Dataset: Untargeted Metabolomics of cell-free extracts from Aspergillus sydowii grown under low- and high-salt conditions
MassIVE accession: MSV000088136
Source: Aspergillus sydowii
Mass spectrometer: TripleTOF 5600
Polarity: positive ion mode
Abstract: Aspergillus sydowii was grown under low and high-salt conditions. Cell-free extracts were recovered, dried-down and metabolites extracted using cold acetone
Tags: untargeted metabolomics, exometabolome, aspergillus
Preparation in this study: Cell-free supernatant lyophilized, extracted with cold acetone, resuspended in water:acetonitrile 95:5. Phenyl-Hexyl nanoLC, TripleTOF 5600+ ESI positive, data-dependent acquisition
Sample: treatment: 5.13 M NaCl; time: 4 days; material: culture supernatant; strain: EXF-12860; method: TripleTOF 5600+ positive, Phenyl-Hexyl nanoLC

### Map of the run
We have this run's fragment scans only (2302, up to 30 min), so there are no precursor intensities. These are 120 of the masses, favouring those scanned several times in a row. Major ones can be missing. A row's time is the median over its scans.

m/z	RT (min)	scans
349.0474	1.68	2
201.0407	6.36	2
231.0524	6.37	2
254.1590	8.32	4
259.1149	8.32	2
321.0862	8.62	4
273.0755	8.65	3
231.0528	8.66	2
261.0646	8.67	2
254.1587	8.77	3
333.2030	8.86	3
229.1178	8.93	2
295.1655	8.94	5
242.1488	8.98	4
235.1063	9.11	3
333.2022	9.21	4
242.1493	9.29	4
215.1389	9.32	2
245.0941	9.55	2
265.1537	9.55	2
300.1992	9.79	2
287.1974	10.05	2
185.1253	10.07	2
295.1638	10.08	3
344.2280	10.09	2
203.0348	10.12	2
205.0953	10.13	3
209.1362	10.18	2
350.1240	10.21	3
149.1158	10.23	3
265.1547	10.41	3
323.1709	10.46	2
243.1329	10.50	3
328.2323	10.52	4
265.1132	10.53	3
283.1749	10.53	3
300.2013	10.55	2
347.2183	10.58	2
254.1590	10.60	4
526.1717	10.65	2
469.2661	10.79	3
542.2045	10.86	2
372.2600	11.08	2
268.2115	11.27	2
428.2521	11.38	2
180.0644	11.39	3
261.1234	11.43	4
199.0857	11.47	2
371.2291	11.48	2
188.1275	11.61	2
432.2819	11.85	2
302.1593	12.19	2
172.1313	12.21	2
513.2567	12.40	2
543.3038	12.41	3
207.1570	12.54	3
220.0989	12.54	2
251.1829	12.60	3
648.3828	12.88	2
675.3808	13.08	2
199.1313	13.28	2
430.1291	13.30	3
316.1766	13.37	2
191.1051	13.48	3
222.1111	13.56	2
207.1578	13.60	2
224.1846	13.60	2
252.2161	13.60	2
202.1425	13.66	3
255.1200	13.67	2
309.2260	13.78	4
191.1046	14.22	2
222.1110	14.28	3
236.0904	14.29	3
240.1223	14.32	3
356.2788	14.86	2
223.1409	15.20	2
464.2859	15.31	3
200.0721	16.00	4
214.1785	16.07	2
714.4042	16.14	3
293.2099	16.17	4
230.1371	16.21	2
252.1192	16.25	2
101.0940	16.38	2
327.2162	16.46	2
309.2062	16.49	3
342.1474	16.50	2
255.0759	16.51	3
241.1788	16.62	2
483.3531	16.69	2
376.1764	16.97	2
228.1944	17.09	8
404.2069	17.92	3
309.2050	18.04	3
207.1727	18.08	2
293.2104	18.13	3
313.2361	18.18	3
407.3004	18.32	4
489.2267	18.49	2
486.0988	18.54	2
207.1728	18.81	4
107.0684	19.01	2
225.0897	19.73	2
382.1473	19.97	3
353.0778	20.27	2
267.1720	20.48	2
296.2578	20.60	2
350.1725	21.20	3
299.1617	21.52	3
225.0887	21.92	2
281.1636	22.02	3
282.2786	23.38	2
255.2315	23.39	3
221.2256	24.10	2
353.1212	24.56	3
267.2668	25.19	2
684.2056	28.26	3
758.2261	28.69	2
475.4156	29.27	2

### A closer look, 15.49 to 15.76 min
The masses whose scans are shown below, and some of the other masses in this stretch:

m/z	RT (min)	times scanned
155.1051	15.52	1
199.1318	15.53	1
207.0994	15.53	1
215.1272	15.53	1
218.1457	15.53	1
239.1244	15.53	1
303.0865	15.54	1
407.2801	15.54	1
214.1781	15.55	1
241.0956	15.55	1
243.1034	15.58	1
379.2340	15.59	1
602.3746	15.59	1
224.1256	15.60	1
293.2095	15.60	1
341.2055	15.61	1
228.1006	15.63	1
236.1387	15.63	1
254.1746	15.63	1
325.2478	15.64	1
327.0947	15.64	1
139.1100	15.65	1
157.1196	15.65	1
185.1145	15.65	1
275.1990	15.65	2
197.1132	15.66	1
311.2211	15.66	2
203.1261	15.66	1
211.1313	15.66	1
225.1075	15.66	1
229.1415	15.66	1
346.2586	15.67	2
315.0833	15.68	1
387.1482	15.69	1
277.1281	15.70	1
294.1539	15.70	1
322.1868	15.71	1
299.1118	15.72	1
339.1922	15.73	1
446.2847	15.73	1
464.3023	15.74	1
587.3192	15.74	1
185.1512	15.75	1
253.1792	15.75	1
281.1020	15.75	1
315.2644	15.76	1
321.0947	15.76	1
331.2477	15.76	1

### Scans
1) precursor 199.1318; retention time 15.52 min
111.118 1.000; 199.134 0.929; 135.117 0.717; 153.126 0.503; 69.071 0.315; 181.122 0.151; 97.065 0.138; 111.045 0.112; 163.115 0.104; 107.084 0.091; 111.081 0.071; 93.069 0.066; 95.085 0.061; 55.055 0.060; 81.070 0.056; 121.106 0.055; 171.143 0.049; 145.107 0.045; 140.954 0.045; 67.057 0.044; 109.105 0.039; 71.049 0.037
C11H19O3+; most likely C11H18O3 as [M+H]+. No structure assigned.
Annotated peaks: 199.134 C11H19O3+ precursor | 181.122 C11H17O2+ (loss of H2O) | 153.126 C10H17O+ (loss of CH2O2) | 135.117 C10H15+ (loss of CH2O2 + H2O) | 111.118 C8H15+ (loss of C3H4O3) | 111.081 C7H11O+ (loss of C4H8O2) | 111.045 C6H7O2+ (loss of C5H12O) | 107.084 C8H11+ (loss of C3H8O3) | 97.065 C6H9O+ (loss of C5H10O2) | 95.085 C7H11+ (loss of C4H8O3) | 93.069 C7H9+ (loss of C4H10O3) | 81.070 C6H9+ (loss of C5H10O3) | 69.071 C5H9+ (loss of C6H10O3) | 55.055 C4H7+ (loss of C7H12O3)

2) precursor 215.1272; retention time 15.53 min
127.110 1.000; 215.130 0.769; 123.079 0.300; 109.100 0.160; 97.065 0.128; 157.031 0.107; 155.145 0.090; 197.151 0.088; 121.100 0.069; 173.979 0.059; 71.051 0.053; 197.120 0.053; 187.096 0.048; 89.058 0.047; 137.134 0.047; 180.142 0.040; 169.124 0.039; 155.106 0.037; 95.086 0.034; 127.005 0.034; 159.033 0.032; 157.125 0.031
Ion formula probably C11H19O4+. This ion alone may not settle the call.
Annotated peaks: 215.130 C11H19O4+ precursor | 197.120 C11H17O3+ (loss of H2O) | 187.096 C9H15O4+ (loss of C2H4) | 137.134 C10H17+ (loss of CH2O4) | 127.110 C8H15O+ (loss of C3H4O3) | 123.079 C8H11O+ (loss of C3H8O3) | 121.100 C9H13+ (loss of C2H6O4) | 109.100 C8H13+ (loss of C3H6O4) | 97.065 C6H9O+ (loss of C5H10O3) | 89.058 C4H9O2+ (loss of C7H10O2) | 71.051 C4H7O+ (loss of C7H12O3)

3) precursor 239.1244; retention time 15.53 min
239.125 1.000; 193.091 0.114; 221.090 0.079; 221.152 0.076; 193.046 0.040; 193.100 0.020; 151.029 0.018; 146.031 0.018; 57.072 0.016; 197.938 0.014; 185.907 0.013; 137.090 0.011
Composition C11H20NaO4+; not identified further. This ion alone may not settle the call.

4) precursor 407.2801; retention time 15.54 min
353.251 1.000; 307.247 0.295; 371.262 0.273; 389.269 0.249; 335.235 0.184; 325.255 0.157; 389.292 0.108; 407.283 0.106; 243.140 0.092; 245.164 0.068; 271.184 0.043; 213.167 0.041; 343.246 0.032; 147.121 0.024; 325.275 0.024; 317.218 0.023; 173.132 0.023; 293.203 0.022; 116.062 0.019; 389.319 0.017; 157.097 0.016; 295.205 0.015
[M+H]+ of C24H38O5; best candidate, uncertain: 3-alpha-7-beta-12-keto, CC(CCC(=O)O)C1CCC2C3C(O)CC4CC(O)CCC4(C)C3CC(=O)C12C. Class: Steroids and steroid derivatives.
Possible structures for C24H38O5 [M+H]+ (probability): 3-alpha-7-beta-12-keto, CC(CCC(=O)O)C1CCC2C3C(O)CC4CC(O)CCC4(C)C3CC(=O)C12C: 0.52 | 3alpha,12beta-Dihydroxy-11-oxo-5beta-cholan-24-oic Acid, CC(CCC(=O)O)C1CCC2C3CCC4CC(O)CCC4(C)C3C(=O)C(O)C12C: 0.04 | 3alpha,9alpha-Dihydroxy-11-oxo-5beta-cholan-24-oic Acid, CC(CCC(=O)O)C1CCC2C3CCC4CC(O)CCC4(C)C3(O)C(=O)CC12C: 0.03 | CC(CCC(=O)O)C1CCC2C3C(O)C(=O)C4CC(O)CCC4(C)C3CCC12C: 0.03 | something else: 0.38
Annotated peaks: 407.283 C24H39O5+ precursor | 389.269 C24H37O4+ (loss of H2O) | 371.262 C24H35O3+ (loss of 2 H2O) | 353.251 C24H33O2+ (loss of 3 H2O) | 335.235 C24H31O+ | 325.255 C23H33O+ | 307.247 C16H35O5+ (loss of C8H4) | 213.167 C16H21+ (loss of C8H18O5)

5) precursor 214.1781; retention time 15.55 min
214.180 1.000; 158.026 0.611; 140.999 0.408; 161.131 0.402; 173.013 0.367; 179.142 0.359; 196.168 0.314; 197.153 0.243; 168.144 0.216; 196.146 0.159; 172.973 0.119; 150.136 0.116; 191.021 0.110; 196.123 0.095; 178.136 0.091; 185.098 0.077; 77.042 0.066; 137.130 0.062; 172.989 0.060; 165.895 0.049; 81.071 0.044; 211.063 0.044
Ion formula probably C12H24NO2+. This scan alone may not settle the call.

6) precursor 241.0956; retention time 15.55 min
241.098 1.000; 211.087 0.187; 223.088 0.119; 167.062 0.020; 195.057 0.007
C14H13N2O2+; most likely C14H12N2O2 as [M+H]+. No structure assigned.
Possible structures for C14H12N2O2 [M+H]+ (probability): 3-hydroxy-1-(9H-pyrido[3,4-b]indol-1-yl)propan-1-one, O=C(CCO)c1nccc2c1[nH]c1ccccc12 (in silico): 0.14 | something else: 0.86
Annotated peaks: 241.098 C14H13N2O2+ precursor | 223.088 C14H11N2O+ (loss of H2O) | 211.087 C13H11N2O+ (loss of CH2O) | 167.062 C11H7N2+ (loss of C3H6O2)

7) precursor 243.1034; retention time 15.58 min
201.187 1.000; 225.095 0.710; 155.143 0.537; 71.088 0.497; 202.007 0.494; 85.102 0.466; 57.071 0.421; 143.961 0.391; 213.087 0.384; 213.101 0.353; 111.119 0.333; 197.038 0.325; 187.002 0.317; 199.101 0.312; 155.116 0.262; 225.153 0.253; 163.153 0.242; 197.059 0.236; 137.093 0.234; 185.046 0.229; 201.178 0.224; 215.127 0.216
Ion formula probably C14H13N2O2+. The selected precursor is its M+2 isotope peak.

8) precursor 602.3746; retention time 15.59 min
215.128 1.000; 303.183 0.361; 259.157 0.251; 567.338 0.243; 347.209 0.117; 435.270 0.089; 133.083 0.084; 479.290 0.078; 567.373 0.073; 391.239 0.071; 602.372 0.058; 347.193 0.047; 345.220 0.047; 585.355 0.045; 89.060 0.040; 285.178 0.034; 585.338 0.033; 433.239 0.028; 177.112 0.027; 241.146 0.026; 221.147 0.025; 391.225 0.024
Composition C27H56NO13+; not identified further.
Annotated peaks: 602.372 C27H56NO13+ precursor | 585.355 C27H53O13+ (loss of NH3) | 567.338 C27H51O12+ (loss of H2O + NH3) | 215.128 C11H19O4+ | 89.060 C4H9O2+

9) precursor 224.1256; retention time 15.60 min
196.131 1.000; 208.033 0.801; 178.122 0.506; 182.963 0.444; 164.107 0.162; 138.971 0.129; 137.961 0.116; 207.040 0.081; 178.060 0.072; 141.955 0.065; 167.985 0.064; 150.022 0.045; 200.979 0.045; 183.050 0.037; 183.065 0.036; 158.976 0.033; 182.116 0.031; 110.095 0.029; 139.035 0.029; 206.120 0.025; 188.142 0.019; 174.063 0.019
Composition C12H18NO3+; not identified further.

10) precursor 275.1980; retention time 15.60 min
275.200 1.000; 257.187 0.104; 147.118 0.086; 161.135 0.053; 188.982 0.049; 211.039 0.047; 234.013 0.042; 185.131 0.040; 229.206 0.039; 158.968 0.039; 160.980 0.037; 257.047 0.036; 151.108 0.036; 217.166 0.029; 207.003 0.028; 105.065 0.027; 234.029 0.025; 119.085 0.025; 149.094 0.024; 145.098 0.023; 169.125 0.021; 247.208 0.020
Ion formula probably C18H27O2+. This scan alone may not settle the call.

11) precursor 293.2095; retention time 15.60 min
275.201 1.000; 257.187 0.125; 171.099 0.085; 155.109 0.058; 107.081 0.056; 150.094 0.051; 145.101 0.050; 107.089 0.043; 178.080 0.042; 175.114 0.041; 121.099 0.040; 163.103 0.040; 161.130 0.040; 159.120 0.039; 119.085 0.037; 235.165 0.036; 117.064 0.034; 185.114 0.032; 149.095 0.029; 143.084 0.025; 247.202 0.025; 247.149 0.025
C18H29O3+; most likely C18H28O3 as [M+H]+. No structure assigned.
Annotated peaks: 275.201 C18H27O2+ (loss of H2O) | 175.114 C12H15O+ (loss of C6H14O2) | 145.101 C11H13+ (loss of C7H16O3)

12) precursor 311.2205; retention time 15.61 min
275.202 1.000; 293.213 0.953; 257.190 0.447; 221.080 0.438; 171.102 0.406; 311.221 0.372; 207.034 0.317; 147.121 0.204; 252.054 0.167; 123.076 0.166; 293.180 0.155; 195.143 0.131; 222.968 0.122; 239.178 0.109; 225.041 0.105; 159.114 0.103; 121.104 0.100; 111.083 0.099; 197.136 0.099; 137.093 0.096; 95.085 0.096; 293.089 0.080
Ion formula probably C18H31O4+.
Annotated peaks: 311.221 C18H31O4+ precursor | 293.213 C18H29O3+ (loss of H2O) | 275.202 C18H27O2+ (loss of 2 H2O) | 257.190 C18H25O+ (loss of 3 H2O) | 239.178 C18H23+ | 171.102 C9H15O3+ (loss of C9H16O) | 95.085 C7H11+

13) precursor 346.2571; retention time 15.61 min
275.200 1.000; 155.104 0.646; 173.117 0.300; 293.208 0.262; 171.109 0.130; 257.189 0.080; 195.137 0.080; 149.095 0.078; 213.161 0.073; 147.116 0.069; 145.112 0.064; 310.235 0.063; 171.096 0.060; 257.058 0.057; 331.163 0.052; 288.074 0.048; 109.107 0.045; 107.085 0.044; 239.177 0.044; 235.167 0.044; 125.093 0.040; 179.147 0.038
Composition C18H36NO5+; not identified further.
Annotated peaks: 310.235 C18H32NO3+ (loss of 2 H2O) | 275.200 C18H27O2+ | 257.189 C18H25O+ | 173.117 C9H17O3+ (loss of C9H19NO2) | 149.095 C10H13O+ | 147.116 C11H15+ | 107.085 C8H11+

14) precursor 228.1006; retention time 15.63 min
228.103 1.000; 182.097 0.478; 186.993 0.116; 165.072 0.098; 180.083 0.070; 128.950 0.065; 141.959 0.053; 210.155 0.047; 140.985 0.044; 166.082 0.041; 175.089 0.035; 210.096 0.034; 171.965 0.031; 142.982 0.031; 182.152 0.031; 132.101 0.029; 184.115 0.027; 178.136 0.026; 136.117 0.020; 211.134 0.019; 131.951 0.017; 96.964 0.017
Ion formula probably C14H14NO2+. May be an in-source fragment.
Annotated peaks: 228.103 C14H14NO2+ precursor | 182.097 C13H12N+ (loss of CH2O2) | 180.083 C13H10N+ (loss of CH4O2) | 165.072 C13H9+ (loss of CH5NO2)

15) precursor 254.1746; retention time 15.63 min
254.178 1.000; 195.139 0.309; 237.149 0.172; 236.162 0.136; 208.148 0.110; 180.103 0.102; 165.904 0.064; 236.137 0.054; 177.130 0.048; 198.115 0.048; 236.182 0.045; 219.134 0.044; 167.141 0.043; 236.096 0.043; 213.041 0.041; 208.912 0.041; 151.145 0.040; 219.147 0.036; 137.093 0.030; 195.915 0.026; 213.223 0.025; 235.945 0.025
Ion formula probably C14H24NO3+.
Annotated peaks: 254.178 C14H24NO3+ precursor | 237.149 C14H21O3+ (loss of NH3) | 195.139 C12H19O2+ (loss of C2H5NO) | 180.103 C10H14NO2+ (loss of C4H10O) | 177.130 C12H17O+ (loss of C2H7NO2)

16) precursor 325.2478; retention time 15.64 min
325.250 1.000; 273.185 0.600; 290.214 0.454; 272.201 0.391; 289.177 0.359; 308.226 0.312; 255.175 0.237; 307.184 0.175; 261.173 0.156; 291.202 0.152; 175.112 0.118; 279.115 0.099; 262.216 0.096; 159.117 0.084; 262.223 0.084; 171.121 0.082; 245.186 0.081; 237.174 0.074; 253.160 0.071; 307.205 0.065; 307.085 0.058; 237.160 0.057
Ion formula probably C18H33N2O3+. The call may need more than this one scan.
Annotated peaks: 325.250 C18H33N2O3+ precursor | 308.226 C18H30NO3+ (loss of NH3) | 290.214 C18H28NO2+ (loss of H2O + NH3) | 272.201 C18H26NO+ (loss of 2 H2O + NH3) | 262.216 C17H28NO+ (loss of CH5NO2) | 245.186 C12H25N2O3+ (loss of C6H8) | 237.160 C13H21N2O2+ (loss of C5H12O) | 175.112 C12H15O+ | 159.117 C12H15+

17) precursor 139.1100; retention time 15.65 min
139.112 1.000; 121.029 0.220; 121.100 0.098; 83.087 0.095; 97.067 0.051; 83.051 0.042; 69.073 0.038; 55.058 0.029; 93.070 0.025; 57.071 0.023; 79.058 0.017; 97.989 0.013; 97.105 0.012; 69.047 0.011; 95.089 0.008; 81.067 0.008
C9H15O+; most likely C9H14O as [M+H]+. No structure assigned.

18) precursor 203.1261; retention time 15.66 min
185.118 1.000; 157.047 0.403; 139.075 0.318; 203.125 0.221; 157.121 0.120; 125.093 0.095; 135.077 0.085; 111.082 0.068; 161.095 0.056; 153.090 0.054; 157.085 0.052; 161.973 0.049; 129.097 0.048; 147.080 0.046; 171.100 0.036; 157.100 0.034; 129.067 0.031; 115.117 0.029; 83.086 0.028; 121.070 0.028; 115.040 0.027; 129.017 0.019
C10H19O4+; most likely C10H18O4 as [M+H]+. No structure assigned.
Possible structures for C10H18O4 [M+H]+ (probability): COC(=O)CCCCCCCC(=O)O: 0.34 | Sebacic acid, O=C(O)CCCCCCCCC(=O)O: 0.06 | something else: 0.60
Annotated peaks: 185.118 C10H17O3+ (loss of H2O) | 157.121 C9H17O2+ (loss of CH2O2) | 157.085 C8H13O3+ (loss of C2H6O) | 153.090 C9H13O2+ | 139.075 C8H11O2+ | 111.082 C7H11O+ (loss of C3H8O3)

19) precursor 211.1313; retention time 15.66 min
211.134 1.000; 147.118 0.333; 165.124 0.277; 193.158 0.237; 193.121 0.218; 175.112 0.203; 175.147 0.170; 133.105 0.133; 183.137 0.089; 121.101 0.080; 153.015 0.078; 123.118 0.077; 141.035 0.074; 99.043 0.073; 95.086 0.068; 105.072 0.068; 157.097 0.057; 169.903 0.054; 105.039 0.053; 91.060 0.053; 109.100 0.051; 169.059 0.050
Ion formula probably C12H19O3+.

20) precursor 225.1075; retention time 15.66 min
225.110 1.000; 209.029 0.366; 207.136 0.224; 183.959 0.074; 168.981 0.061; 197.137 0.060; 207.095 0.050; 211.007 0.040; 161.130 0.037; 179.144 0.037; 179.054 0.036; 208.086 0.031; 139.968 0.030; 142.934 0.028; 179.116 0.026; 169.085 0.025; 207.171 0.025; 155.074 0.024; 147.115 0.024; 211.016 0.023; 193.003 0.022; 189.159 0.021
Comes out with scan 18, and together they fit one molecule, C10H18O4, as [M+H]+ there and [M+Na]+ here. So this ion is probably C10H18NaO4+.

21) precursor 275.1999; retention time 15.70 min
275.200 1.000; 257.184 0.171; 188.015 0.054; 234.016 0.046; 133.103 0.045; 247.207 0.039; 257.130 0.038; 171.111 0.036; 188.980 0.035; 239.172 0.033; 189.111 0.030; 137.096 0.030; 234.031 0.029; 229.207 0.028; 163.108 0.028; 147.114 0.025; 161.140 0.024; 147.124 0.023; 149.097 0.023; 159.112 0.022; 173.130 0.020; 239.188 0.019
Composition C18H27O2+; not identified further.

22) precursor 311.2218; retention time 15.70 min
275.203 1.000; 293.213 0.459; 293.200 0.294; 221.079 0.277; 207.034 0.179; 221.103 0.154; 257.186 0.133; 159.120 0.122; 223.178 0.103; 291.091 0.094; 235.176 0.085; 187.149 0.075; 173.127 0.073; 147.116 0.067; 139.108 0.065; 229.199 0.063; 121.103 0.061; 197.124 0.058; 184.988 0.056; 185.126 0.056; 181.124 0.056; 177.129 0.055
Ion formula probably C18H31O4+.
Annotated peaks: 293.213 C18H29O3+ (loss of H2O) | 275.203 C18H27O2+ (loss of 2 H2O) | 181.124 C11H17O2+ (loss of C7H14O2) | 177.129 C12H17O+ (loss of C6H14O3) | 147.116 C11H15+ (loss of C7H16O4) | 121.103 C9H13+ (loss of C9H18O4)

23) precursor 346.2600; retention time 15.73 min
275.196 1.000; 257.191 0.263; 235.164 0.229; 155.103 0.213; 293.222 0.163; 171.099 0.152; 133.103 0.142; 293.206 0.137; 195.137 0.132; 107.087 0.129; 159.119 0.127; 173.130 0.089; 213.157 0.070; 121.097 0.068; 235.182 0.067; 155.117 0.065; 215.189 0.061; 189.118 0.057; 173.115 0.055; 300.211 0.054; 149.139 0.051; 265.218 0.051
Composition C18H36NO5+; not identified further. Some main peaks are unassigned, so the spectrum may be mixed.

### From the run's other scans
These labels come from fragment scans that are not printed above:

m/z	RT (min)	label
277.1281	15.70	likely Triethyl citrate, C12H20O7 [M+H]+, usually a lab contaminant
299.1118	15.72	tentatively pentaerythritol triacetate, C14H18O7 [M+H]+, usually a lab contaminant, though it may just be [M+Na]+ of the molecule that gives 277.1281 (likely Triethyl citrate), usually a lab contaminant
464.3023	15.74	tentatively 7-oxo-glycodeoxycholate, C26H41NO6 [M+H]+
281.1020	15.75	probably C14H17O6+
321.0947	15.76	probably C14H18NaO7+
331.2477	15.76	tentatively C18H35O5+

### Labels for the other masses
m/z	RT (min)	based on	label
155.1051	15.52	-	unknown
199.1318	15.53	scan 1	probably C11H18O3 [M+H]+
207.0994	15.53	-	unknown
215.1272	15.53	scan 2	tentatively C11H19O4+
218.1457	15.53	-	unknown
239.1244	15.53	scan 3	probably C11H20NaO4+
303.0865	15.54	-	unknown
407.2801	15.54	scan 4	tentatively 3-alpha-7-beta-12-keto, C24H38O5 [M+H]+
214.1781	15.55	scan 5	tentatively C12H24NO2+
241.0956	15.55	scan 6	probably C14H12N2O2 [M+H]+
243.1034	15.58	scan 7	perhaps an isotope peak of C14H13N2O2+
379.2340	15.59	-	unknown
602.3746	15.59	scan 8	C27H56NO13+, in a PEG-type series, so probably a contaminant
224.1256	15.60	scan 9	probably C12H18NO3+
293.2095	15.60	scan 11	probably C18H28O3 [M+H]+
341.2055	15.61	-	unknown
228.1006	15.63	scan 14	tentatively C14H14NO2+
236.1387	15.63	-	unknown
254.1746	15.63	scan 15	tentatively C14H24NO3+
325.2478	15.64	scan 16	tentatively C18H33N2O3+
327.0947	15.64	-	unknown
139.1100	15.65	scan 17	probably C9H14O [M+H]+
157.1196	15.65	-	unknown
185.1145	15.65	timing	probably [M+H-H2O]+ of the molecule that gives 203.1261 (C10H18O4)
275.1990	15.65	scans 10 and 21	tentatively C18H27O2+
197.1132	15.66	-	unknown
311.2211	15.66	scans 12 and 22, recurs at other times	tentatively C18H31O4+ (perhaps background, or a peak's tail)
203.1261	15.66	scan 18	probably C10H18O4 [M+H]+
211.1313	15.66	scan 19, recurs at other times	tentatively C12H19O3+ (perhaps background, or a peak's tail)
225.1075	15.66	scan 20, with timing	probably [M+Na]+ of the molecule that gives 203.1261 (C10H18O4)
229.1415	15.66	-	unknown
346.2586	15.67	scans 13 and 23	C18H36NO5+
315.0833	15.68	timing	probably [M+K]+ of the molecule that gives 277.1281 (likely Triethyl citrate), usually a lab contaminant
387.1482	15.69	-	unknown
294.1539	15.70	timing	probably [M+NH4]+ of the molecule that gives 277.1281 (likely Triethyl citrate), usually a lab contaminant
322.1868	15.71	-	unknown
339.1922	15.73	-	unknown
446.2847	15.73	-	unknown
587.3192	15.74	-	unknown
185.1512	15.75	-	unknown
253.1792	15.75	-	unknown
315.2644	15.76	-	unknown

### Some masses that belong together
- At 15.66 min, 3 masses probably come from one molecule, C10H18O4: 203.1261 [M+H]+, 225.1075 [M+Na]+ and 185.1145 [M+H-H2O]+.
- At 15.70 min, 3 masses probably come from one molecule, likely Triethyl citrate (C12H20O7), usually a lab contaminant: 277.1281 [M+H]+, 294.1539 [M+NH4]+ and 315.0833 [M+K]+.